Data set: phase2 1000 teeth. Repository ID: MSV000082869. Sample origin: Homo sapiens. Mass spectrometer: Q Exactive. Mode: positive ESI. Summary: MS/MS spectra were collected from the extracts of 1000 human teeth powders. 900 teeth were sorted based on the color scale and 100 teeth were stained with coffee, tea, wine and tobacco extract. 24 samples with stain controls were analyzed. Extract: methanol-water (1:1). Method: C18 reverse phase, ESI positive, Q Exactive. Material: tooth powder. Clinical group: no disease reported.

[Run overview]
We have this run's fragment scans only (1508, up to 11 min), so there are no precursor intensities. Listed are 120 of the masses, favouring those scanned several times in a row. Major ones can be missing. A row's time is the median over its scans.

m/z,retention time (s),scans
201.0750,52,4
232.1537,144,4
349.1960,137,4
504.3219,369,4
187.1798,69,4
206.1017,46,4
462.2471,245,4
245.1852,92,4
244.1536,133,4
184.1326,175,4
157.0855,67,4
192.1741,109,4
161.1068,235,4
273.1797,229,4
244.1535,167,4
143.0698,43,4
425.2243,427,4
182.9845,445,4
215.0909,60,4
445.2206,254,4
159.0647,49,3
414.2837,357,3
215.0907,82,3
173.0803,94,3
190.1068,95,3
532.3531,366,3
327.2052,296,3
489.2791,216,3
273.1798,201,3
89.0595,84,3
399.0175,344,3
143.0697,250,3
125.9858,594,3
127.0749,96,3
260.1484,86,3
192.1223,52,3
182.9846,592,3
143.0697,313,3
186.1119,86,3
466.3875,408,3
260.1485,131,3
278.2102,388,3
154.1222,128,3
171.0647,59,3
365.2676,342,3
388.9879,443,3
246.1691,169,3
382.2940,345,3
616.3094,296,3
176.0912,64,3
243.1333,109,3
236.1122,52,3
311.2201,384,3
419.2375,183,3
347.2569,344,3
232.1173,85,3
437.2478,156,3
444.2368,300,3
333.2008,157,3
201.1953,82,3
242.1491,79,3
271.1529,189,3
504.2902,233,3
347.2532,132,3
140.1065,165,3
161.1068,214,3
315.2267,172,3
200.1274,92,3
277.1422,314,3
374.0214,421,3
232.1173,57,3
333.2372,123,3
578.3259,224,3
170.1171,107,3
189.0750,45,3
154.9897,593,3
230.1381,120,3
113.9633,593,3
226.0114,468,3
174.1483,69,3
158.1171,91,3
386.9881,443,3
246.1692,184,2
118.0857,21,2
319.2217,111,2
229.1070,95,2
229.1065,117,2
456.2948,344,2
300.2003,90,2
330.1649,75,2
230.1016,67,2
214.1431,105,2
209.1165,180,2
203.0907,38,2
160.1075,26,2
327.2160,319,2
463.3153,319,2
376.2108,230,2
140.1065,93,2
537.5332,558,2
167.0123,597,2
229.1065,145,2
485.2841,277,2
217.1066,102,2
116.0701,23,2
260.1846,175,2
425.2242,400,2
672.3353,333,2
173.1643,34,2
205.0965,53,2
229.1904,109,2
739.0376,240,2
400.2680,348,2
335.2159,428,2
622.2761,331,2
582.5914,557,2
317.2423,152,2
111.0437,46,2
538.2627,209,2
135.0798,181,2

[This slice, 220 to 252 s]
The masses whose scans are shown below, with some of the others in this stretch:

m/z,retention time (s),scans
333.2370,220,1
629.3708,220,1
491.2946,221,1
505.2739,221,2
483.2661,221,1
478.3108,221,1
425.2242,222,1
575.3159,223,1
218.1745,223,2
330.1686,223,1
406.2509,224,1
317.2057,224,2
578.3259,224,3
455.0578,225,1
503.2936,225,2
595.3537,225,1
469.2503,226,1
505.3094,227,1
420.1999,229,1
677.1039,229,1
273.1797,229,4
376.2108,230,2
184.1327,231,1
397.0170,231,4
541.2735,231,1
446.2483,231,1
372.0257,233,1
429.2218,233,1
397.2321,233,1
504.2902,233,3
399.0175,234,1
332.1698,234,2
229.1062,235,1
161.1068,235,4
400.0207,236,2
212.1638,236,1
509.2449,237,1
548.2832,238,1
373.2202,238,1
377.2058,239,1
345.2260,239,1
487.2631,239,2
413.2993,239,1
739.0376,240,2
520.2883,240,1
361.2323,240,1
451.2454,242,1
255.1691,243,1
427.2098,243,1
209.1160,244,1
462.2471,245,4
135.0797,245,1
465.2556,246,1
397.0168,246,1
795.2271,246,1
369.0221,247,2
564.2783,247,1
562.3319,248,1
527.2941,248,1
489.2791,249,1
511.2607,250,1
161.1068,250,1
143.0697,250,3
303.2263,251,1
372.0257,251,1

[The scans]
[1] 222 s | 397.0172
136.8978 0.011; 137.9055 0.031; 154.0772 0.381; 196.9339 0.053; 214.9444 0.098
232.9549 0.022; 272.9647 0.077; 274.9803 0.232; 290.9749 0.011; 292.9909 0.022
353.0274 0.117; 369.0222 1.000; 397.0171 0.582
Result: Mass differences fit CO to 369.0222, CO2 to 353.0274. No formula scored well. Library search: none.

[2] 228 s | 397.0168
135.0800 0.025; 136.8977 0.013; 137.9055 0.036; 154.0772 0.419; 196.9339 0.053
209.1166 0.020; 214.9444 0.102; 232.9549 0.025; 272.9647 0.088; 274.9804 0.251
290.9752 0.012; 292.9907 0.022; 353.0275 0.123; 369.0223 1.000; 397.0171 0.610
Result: Mass differences fit CO to 369.0223, CO2 to 353.0275. Candidate ion formulas, none certain: C19H14BrN2O3+, score 0.48. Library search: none.

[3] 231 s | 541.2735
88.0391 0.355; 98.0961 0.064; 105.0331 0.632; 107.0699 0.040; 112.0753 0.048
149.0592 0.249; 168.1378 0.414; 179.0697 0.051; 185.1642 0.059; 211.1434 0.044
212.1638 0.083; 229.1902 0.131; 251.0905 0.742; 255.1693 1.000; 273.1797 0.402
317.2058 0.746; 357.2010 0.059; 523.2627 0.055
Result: Tentative composition C26H41N2O10+. Estimated probability 0.82.
Peak assignments: 523.2627 C26H39N2O9+; 357.2010 C17H29N2O6+; 317.2058 C15H29N2O5+; 273.1797 C13H25N2O4+; 255.1693 C13H23N2O3+; 251.0905 C13H15O5+; 229.1902 C12H25N2O2+; 212.1638 C12H22NO2+; 211.1434 C11H19N2O2+; 185.1642 C10H21N2O+; 179.0697 C10H11O3+; 168.1378 C10H18NO+; 149.0592 C9H9O2+; 112.0753 C6H10NO+; 107.0699 C4H11O3+; 105.0331 C7H5O+; 98.0961 C6H12N+; 88.0391 C3H6NO2+

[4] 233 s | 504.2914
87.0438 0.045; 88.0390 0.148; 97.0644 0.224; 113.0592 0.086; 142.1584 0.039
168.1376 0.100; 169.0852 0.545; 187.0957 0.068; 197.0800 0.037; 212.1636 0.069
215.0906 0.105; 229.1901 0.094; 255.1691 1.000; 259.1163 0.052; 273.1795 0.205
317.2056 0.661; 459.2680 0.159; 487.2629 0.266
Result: Ion C23H42N3O9+, likely [M+NH4]+ of C23H38N2O9; structure open. Estimated probability 0.79.
Peak assignments: 487.2629 C23H39N2O9+; 459.2680 C22H39N2O8+; 317.2056 C15H29N2O5+; 273.1795 C13H25N2O4+; 259.1163 C12H19O6+; 255.1691 C13H23N2O3+; 229.1901 C12H25N2O2+; 215.0906 C10H15O5+; 212.1636 C12H22NO2+; 187.0957 C9H15O4+; 169.0852 C9H13O3+; 168.1376 C10H18NO+; 113.0592 C6H9O2+; 97.0644 C6H9O+; 88.0390 C3H6NO2+; 87.0438 C4H7O2+

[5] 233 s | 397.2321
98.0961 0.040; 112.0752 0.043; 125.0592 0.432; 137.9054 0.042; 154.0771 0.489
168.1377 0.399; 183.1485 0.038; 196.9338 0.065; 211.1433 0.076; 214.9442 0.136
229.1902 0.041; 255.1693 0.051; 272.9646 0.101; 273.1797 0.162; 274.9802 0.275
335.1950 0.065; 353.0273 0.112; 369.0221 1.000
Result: Low-mass fragments fit 168.1377 C10H18NO+, 125.0592 C7H9O2+. No formula scored well. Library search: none.

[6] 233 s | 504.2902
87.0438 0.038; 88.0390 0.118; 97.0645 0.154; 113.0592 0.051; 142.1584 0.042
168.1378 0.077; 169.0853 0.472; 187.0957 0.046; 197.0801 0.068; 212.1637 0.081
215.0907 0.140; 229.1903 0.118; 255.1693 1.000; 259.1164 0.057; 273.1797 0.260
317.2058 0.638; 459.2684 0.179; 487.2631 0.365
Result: Ion C23H42N3O9+, likely [M+NH4]+ of C23H38N2O9; structure open. Estimated probability 0.79.
Peak assignments: 487.2631 C23H39N2O9+; 459.2684 C22H39N2O8+; 317.2058 C15H29N2O5+; 273.1797 C13H25N2O4+; 259.1164 C12H19O6+; 255.1693 C13H23N2O3+; 229.1903 C12H25N2O2+; 215.0907 C10H15O5+; 212.1637 C12H22NO2+; 197.0801 C10H13O4+; 187.0957 C9H15O4+; 169.0853 C9H13O3+; 168.1378 C10H18NO+; 142.1584 C9H20N+; 113.0592 C6H9O2+; 97.0645 C6H9O+; 88.0390 C3H6NO2+

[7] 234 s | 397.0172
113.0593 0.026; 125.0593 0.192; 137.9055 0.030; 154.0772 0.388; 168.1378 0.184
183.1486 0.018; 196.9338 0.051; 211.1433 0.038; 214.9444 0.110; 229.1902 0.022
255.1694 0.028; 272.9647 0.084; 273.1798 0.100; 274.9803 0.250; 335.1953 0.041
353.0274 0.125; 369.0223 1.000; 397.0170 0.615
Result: Mass differences fit CO to 369.0223, CO2 to 353.0274. Low-mass fragments fit 168.1378 C10H18NO+, 125.0593 C7H9O2+. No formula scored well. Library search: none.

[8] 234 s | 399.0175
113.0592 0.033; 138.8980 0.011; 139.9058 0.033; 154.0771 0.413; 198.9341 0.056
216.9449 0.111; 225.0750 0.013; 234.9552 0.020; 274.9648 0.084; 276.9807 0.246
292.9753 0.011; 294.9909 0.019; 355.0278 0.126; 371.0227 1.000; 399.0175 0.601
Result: Mass differences fit CO to 371.0227, CO2 to 355.0278. Candidate ion formulas, none certain: C15H16BrN2O6+, score 0.08. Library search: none.

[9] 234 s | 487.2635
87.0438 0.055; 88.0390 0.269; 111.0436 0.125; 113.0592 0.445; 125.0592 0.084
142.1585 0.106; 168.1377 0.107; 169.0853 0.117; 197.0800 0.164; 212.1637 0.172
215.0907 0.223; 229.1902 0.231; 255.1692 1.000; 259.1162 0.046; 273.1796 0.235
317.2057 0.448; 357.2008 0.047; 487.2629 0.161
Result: Tentative composition C23H39N2O9+. Estimated probability 0.51.
Peak assignments: 487.2629 C23H39N2O9+ precursor; 357.2008 C17H29N2O6+; 317.2057 C15H29N2O5+; 273.1796 C13H25N2O4+; 259.1162 C12H19O6+; 255.1692 C13H23N2O3+; 229.1902 C12H25N2O2+; 215.0907 C10H15O5+; 212.1637 C12H22NO2+; 197.0800 C10H13O4+; 169.0853 C9H13O3+; 168.1377 C10H18NO+; 142.1585 C9H20N+; 125.0592 C7H9O2+; 113.0592 C6H9O2+; 111.0436 C6H7O2+; 88.0390 C3H6NO2+; 87.0438 C4H7O2+

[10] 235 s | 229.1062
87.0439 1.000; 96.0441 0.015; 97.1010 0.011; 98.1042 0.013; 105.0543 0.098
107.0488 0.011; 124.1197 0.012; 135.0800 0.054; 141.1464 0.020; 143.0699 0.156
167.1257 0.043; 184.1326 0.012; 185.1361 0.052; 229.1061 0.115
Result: Tentative composition C11H17O5+. Possibly formed in the source. Estimated probability 0.78.
Peak assignments: 229.1061 C11H17O5+ precursor; 143.0699 C7H11O3+; 135.0800 C9H11O+; 105.0543 C4H9O3+; 87.0439 C4H7O2+

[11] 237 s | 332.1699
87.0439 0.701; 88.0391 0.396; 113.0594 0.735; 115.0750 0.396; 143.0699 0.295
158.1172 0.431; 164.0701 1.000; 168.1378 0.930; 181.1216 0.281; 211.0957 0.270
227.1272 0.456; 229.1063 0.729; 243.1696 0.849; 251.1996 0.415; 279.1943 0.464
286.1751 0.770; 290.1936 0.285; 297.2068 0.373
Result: Tentative composition C15H26NO7+. This scan alone may not settle the call. Estimated probability 0.81.
Peak assignments: 229.1063 C11H17O5+; 227.1272 C12H19O4+; 211.0957 C11H15O4+; 181.1216 C11H17O2+; 168.1378 C10H18NO+; 164.0701 C9H10NO2+; 158.1172 C8H16NO2+; 143.0699 C7H11O3+; 115.0750 C6H11O2+; 113.0594 C6H9O2+; 87.0439 C4H7O2+

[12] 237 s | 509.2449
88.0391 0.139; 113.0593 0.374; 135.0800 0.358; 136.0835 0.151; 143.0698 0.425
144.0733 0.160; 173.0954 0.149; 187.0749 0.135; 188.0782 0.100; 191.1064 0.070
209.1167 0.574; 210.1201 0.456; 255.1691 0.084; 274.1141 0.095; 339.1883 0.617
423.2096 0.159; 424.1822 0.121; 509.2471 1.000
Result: Elutes with scan 4, and the two masses fit one molecule, C23H38N2O9, as [M+NH4]+ there and [M+Na]+ here. That would make the ion C23H38N2NaO9+.
Peak assignments: 509.2471 C23H38N2NaO9+ precursor; 423.2096 C19H32N2NaO7+; 339.1883 C15H28N2NaO5+; 255.1691 C13H23N2O3+; 209.1167 C12H17O3+; 191.1064 C12H15O2+; 187.0749 C12H11O2+; 173.0954 C12H13O+; 143.0698 C7H11O3+; 135.0800 C9H11O+; 113.0593 C6H9O2+; 88.0391 C3H6NO2+

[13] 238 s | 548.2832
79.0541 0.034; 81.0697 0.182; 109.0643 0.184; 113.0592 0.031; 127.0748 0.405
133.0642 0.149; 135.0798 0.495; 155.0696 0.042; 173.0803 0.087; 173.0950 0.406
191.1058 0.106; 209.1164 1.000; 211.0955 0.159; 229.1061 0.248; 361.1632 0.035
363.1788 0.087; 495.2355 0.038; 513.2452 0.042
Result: Ion C29H42NO9+, likely [M+NH4]+ of C29H38O9; structure open. Estimated probability 1.00. Class: Benzene and substituted derivatives.
Peak assignments: 513.2452 C29H37O8+; 363.1788 C20H27O6+; 229.1061 C11H17O5+; 211.0955 C11H15O4+; 209.1164 C12H17O3+; 191.1058 C12H15O2+; 173.0950 C12H13O+; 173.0803 C8H13O4+; 155.0696 C8H11O3+; 135.0798 C9H11O+; 133.0642 C9H9O+; 127.0748 C7H11O2+; 109.0643 C7H9O+; 81.0697 C6H9+

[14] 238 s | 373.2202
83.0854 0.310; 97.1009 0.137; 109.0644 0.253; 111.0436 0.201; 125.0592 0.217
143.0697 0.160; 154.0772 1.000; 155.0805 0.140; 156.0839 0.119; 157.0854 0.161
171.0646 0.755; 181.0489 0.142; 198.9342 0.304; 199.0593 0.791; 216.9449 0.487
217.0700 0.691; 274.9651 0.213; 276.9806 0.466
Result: Tentative composition C19H33O7+. Estimated probability 0.60.
Peak assignments: 217.0700 C9H13O6+; 199.0593 C9H11O5+; 181.0489 C9H9O4+; 171.0646 C8H11O4+; 157.0854 C8H13O3+; 154.0772 C12H10+•; 143.0697 C7H11O3+; 125.0592 C7H9O2+; 111.0436 C6H7O2+; 109.0644 C7H9O+; 97.1009 C7H13+; 83.0854 C6H11+

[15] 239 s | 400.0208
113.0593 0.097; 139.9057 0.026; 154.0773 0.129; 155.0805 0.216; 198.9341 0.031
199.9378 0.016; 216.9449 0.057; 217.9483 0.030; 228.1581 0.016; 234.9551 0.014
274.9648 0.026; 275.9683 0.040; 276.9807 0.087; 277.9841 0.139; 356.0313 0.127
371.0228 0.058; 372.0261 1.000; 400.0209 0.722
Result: Mass differences fit CO to 372.0261, CO2 to 356.0313. Low-mass fragments fit 155.0805 C7H11N2O2+, 113.0593 C6H9O2+. No formula scored well. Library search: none.

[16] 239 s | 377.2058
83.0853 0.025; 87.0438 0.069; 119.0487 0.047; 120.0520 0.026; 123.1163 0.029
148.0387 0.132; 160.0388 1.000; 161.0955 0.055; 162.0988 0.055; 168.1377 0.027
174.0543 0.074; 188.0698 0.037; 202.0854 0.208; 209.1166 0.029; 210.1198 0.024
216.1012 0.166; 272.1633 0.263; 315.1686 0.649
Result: Ion C20H29N2O5+, likely [M+H]+ of C20H28N2O5; structure open. Estimated probability 0.83.
Peak assignments: 315.1686 C18H23N2O3+; 272.1633 C17H22NO2+; 216.1012 C13H14NO2+; 202.0854 C12H12NO2+; 174.0543 C10H8NO2+; 161.0955 C11H13O+; 160.0388 C9H6NO2+; 148.0387 C8H6NO2+; 119.0487 C8H7O+; 87.0438 C4H7O2+

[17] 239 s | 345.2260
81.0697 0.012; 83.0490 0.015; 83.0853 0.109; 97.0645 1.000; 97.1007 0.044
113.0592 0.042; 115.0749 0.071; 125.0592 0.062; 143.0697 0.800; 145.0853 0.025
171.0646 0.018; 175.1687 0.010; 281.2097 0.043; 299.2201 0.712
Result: Ion C18H33O6+, likely [M+H]+ of C18H32O6; structure open. Estimated probability 0.95.
Peak assignments: 299.2201 C17H31O4+; 281.2097 C17H29O3+; 143.0697 C7H11O3+; 125.0592 C7H9O2+; 115.0749 C6H11O2+; 113.0592 C6H9O2+; 97.1007 C7H13+; 97.0645 C6H9O+; 83.0853 C6H11+

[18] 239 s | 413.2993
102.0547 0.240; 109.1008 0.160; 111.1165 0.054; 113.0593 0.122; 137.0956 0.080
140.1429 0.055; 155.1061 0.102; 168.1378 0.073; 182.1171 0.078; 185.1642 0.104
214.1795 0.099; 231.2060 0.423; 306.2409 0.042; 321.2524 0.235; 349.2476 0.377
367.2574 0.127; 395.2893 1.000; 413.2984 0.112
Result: Ion C22H41N2O5+, likely [M+H]+ of C22H40N2O5; structure open. Estimated probability 0.92.
Peak assignments: 413.2984 C22H41N2O5+ precursor; 395.2893 C22H39N2O4+; 367.2574 C20H35N2O4+; 349.2476 C20H33N2O3+; 321.2524 C19H33N2O2+; 306.2409 C19H32NO2+; 231.2060 C12H27N2O2+; 214.1795 C12H24NO2+; 185.1642 C10H21N2O+; 182.1171 C10H16NO2+; 168.1378 C10H18NO+; 155.1061 C9H15O2+; 140.1429 C9H18N+; 137.0956 C9H13O+; 113.0593 C6H9O2+; 111.1165 C8H15+; 109.1008 C8H13+; 102.0547 C4H8NO2+

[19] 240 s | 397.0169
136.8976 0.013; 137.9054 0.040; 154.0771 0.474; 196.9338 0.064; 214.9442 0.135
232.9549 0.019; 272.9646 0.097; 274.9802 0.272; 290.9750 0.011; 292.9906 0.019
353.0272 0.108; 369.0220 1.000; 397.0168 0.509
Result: Mass differences fit CO to 369.0220, CO2 to 353.0272. Candidate ion formulas, none certain: C19H14BrN2O3+, score 0.40. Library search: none.

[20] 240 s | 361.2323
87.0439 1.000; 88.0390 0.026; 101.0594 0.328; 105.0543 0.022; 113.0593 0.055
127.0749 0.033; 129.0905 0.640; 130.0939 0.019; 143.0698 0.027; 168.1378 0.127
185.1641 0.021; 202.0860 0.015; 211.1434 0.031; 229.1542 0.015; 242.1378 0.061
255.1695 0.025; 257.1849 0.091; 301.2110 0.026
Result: Ion C20H34NaO4+, likely [M+Na]+ of C20H34O4; structure open. This scan alone may not settle the call. Estimated probability 0.80.
Peak assignments: 129.0905 C7H13O2+; 113.0593 C6H9O2+; 101.0594 C5H9O2+; 87.0439 C4H7O2+

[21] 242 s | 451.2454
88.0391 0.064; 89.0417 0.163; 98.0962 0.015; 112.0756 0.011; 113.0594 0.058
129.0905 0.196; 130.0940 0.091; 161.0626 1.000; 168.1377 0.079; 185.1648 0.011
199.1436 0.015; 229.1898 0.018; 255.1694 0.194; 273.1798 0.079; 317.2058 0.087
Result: Low-mass fragments fit 168.1377 C10H18NO+, 129.0905 C7H13O2+, 113.0594 C6H9O2+, 88.0391 C3H6NO2+. Candidate ion formulas, none certain: C20H39N2O7S+, score 0.19. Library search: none.

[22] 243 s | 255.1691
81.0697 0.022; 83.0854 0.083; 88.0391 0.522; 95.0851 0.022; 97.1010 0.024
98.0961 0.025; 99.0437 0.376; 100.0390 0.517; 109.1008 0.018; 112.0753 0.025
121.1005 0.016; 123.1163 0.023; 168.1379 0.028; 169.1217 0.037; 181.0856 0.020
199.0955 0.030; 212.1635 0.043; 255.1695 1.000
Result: Candidate ion formulas, none certain: C13H23N2O3+, score 0.74. If C13H23N2O3+: fragment formulas: 212.1635 C12H22NO2+, 169.1217 C10H17O2+, 168.1379 C10H18NO+, 123.1163 C9H15+, 112.0753 C6H10NO+, 100.0390 C4H6NO2+, 99.0437 C5H7O2+, 98.0961 C6H12N+, 97.1010 C7H13+, 95.0851 C7H11+, 88.0391 C3H6NO2+, 83.0854 C6H11+, 81.0697 C6H9+. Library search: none.

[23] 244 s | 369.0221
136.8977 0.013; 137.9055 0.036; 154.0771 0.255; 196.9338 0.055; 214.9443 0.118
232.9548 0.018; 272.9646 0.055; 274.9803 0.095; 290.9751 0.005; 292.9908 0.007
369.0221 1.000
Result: Reads as inorganic or metal-containing ion. Estimated probability 0.80.

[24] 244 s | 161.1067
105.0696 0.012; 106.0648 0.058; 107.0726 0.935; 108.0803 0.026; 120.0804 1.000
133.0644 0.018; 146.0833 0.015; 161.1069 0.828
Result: Composition C10H13N2+; not identified further. Estimated probability 1.00. Class: Organonitrogen compounds.
Peak assignments: 161.1069 C10H13N2+ precursor; 120.0804 C8H10N+; 107.0726 C7H9N+•; 106.0648 C7H8N+

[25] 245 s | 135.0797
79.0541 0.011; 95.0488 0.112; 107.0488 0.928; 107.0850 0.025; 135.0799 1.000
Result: Composition C9H11O+; not identified further. Estimated probability 1.00. Class: Phenol ethers.
Peak assignments: 135.0799 C9H11O+ precursor; 107.0488 C7H7O+; 95.0488 C6H7O+

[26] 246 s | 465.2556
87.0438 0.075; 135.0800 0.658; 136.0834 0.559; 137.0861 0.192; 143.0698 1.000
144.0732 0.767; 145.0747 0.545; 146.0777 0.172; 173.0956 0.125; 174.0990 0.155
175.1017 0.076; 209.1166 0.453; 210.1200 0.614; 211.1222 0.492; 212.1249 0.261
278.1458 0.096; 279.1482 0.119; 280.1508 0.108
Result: Low-mass fragments fit 143.0698 C7H11O3+, 135.0800 C9H11O+, 87.0438 C4H7O2+. No formula scored well. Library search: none.

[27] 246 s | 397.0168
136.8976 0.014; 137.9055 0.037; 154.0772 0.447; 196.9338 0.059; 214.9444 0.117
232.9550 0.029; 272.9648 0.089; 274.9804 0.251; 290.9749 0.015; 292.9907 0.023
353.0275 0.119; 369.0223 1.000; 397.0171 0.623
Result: Mass differences fit CO to 369.0223, CO2 to 353.0275. Candidate ion formulas, none certain: C19H14BrN2O3+, score 0.47. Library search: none.

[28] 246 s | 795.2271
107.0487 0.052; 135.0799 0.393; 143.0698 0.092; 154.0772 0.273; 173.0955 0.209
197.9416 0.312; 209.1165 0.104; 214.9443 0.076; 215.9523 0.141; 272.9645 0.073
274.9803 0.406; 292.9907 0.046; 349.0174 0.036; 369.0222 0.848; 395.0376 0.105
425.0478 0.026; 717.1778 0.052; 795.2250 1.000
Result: Low-mass fragments fit 143.0698 C7H11O3+, 135.0799 C9H11O+, 107.0487 C7H7O+. No formula scored well. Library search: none.

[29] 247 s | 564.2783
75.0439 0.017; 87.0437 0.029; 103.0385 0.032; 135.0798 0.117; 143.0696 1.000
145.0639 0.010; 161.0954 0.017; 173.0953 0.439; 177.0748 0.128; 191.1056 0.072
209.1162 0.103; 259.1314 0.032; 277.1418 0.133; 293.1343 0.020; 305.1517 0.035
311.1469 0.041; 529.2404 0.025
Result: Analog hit: {(Propane-2,2-diyl)bis[(4,1-phenylene)oxy]-2-hydroxypropane-3,1-diyl} bis(2-methylprop-2-enoate) | C=C(C)C(=O)OCC(O)COc1ccc(C(C)(C)c2ccc(OCC(O)COC(=O)C(=C)C)cc2)cc1 | [M+NH4]+ | delta +34.0055 | +H2O2. That gives C29H38O10 ([M+NH4]+). The scaffold is a hypothesis.
Peak assignments: 529.2404 C29H37O9+; 277.1418 C16H21O4+; 259.1314 C16H19O3+; 209.1162 C12H17O3+; 191.1056 C12H15O2+; 177.0748 C7H13O5+; 173.0953 C12H13O+; 143.0696 C7H11O3+; 135.0798 C9H11O+; 103.0385 C4H7O3+; 87.0437 C4H7O2+

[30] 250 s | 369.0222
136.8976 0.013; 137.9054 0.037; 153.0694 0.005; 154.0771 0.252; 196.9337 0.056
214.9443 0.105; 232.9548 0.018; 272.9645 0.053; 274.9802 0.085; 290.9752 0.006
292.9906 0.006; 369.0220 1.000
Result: Reads as inorganic or metal-containing ion. Estimated probability 0.80.

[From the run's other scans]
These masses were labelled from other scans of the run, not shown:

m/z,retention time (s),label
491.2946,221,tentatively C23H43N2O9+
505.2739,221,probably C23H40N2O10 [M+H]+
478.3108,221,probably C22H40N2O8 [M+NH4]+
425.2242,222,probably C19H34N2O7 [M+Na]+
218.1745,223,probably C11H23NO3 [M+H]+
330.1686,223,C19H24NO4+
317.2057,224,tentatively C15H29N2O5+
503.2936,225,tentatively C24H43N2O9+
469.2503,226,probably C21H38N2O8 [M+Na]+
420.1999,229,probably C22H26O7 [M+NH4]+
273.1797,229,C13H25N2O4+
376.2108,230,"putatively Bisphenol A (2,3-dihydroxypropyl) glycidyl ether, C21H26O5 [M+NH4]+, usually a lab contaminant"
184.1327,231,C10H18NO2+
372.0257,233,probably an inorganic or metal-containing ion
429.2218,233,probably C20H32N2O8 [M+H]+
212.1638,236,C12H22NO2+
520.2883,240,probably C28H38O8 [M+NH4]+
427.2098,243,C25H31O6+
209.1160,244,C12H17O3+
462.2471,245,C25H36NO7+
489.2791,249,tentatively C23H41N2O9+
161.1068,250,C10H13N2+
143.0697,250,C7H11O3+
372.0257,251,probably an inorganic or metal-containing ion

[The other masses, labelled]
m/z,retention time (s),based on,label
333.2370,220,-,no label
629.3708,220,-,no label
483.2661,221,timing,probably [M+Na]+ of the molecule that gives 478.3108 (C22H40N2O8)
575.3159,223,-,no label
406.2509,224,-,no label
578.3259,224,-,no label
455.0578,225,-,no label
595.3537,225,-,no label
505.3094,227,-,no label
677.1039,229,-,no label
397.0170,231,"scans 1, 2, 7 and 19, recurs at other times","no label (perhaps background, or a peak's tail)"
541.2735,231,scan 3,tentatively C26H41N2O10+
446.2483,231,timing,probably [M+NH4]+ of the molecule that gives 429.2218 (C20H32N2O8)
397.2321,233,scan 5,no label
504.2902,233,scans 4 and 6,probably C23H38N2O9 [M+NH4]+
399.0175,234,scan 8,no label
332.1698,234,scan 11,tentatively C15H26NO7+
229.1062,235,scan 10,tentatively C11H17O5+
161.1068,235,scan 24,C10H13N2+
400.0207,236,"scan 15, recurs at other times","no label (perhaps background, or a peak's tail)"
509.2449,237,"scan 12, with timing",probably [M+Na]+ of the molecule that gives 504.2902 (C23H38N2O9)
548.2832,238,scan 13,probably C29H38O9 [M+NH4]+
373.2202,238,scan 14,tentatively C19H33O7+
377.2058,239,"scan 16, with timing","probably C20H28N2O5 [M+H]+, though it may just be [M+K]+ of the molecule that gives 361.2323 (C20H34O4)"
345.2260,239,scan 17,probably C18H32O6 [M+H]+
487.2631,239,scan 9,tentatively C23H39N2O9+
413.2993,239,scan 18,probably C22H40N2O5 [M+H]+
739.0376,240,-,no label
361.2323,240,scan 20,probably C20H34O4 [M+Na]+
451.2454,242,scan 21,no label
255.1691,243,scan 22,no label
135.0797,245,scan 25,C9H11O+
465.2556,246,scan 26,no label
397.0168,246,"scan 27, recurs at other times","no label (perhaps background, or a peak's tail)"
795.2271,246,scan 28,no label
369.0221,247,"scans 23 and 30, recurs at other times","probably an inorganic or metal-containing ion (perhaps background, or a peak's tail)"
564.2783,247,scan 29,probably C29H38O10 [M+NH4]+
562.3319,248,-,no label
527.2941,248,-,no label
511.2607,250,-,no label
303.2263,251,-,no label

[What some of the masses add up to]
- At 221 s, 2 masses probably come from one molecule, C22H40N2O8: 478.3108 [M+NH4]+ and 483.2661 [M+Na]+.
- At 233 s, 2 masses probably come from one molecule, C20H32N2O8: 429.2218 [M+H]+ and 446.2483 [M+NH4]+.
- At 233 s, 2 masses probably come from one molecule, C23H38N2O9: 504.2902 [M+NH4]+ and 509.2449 [M+Na]+.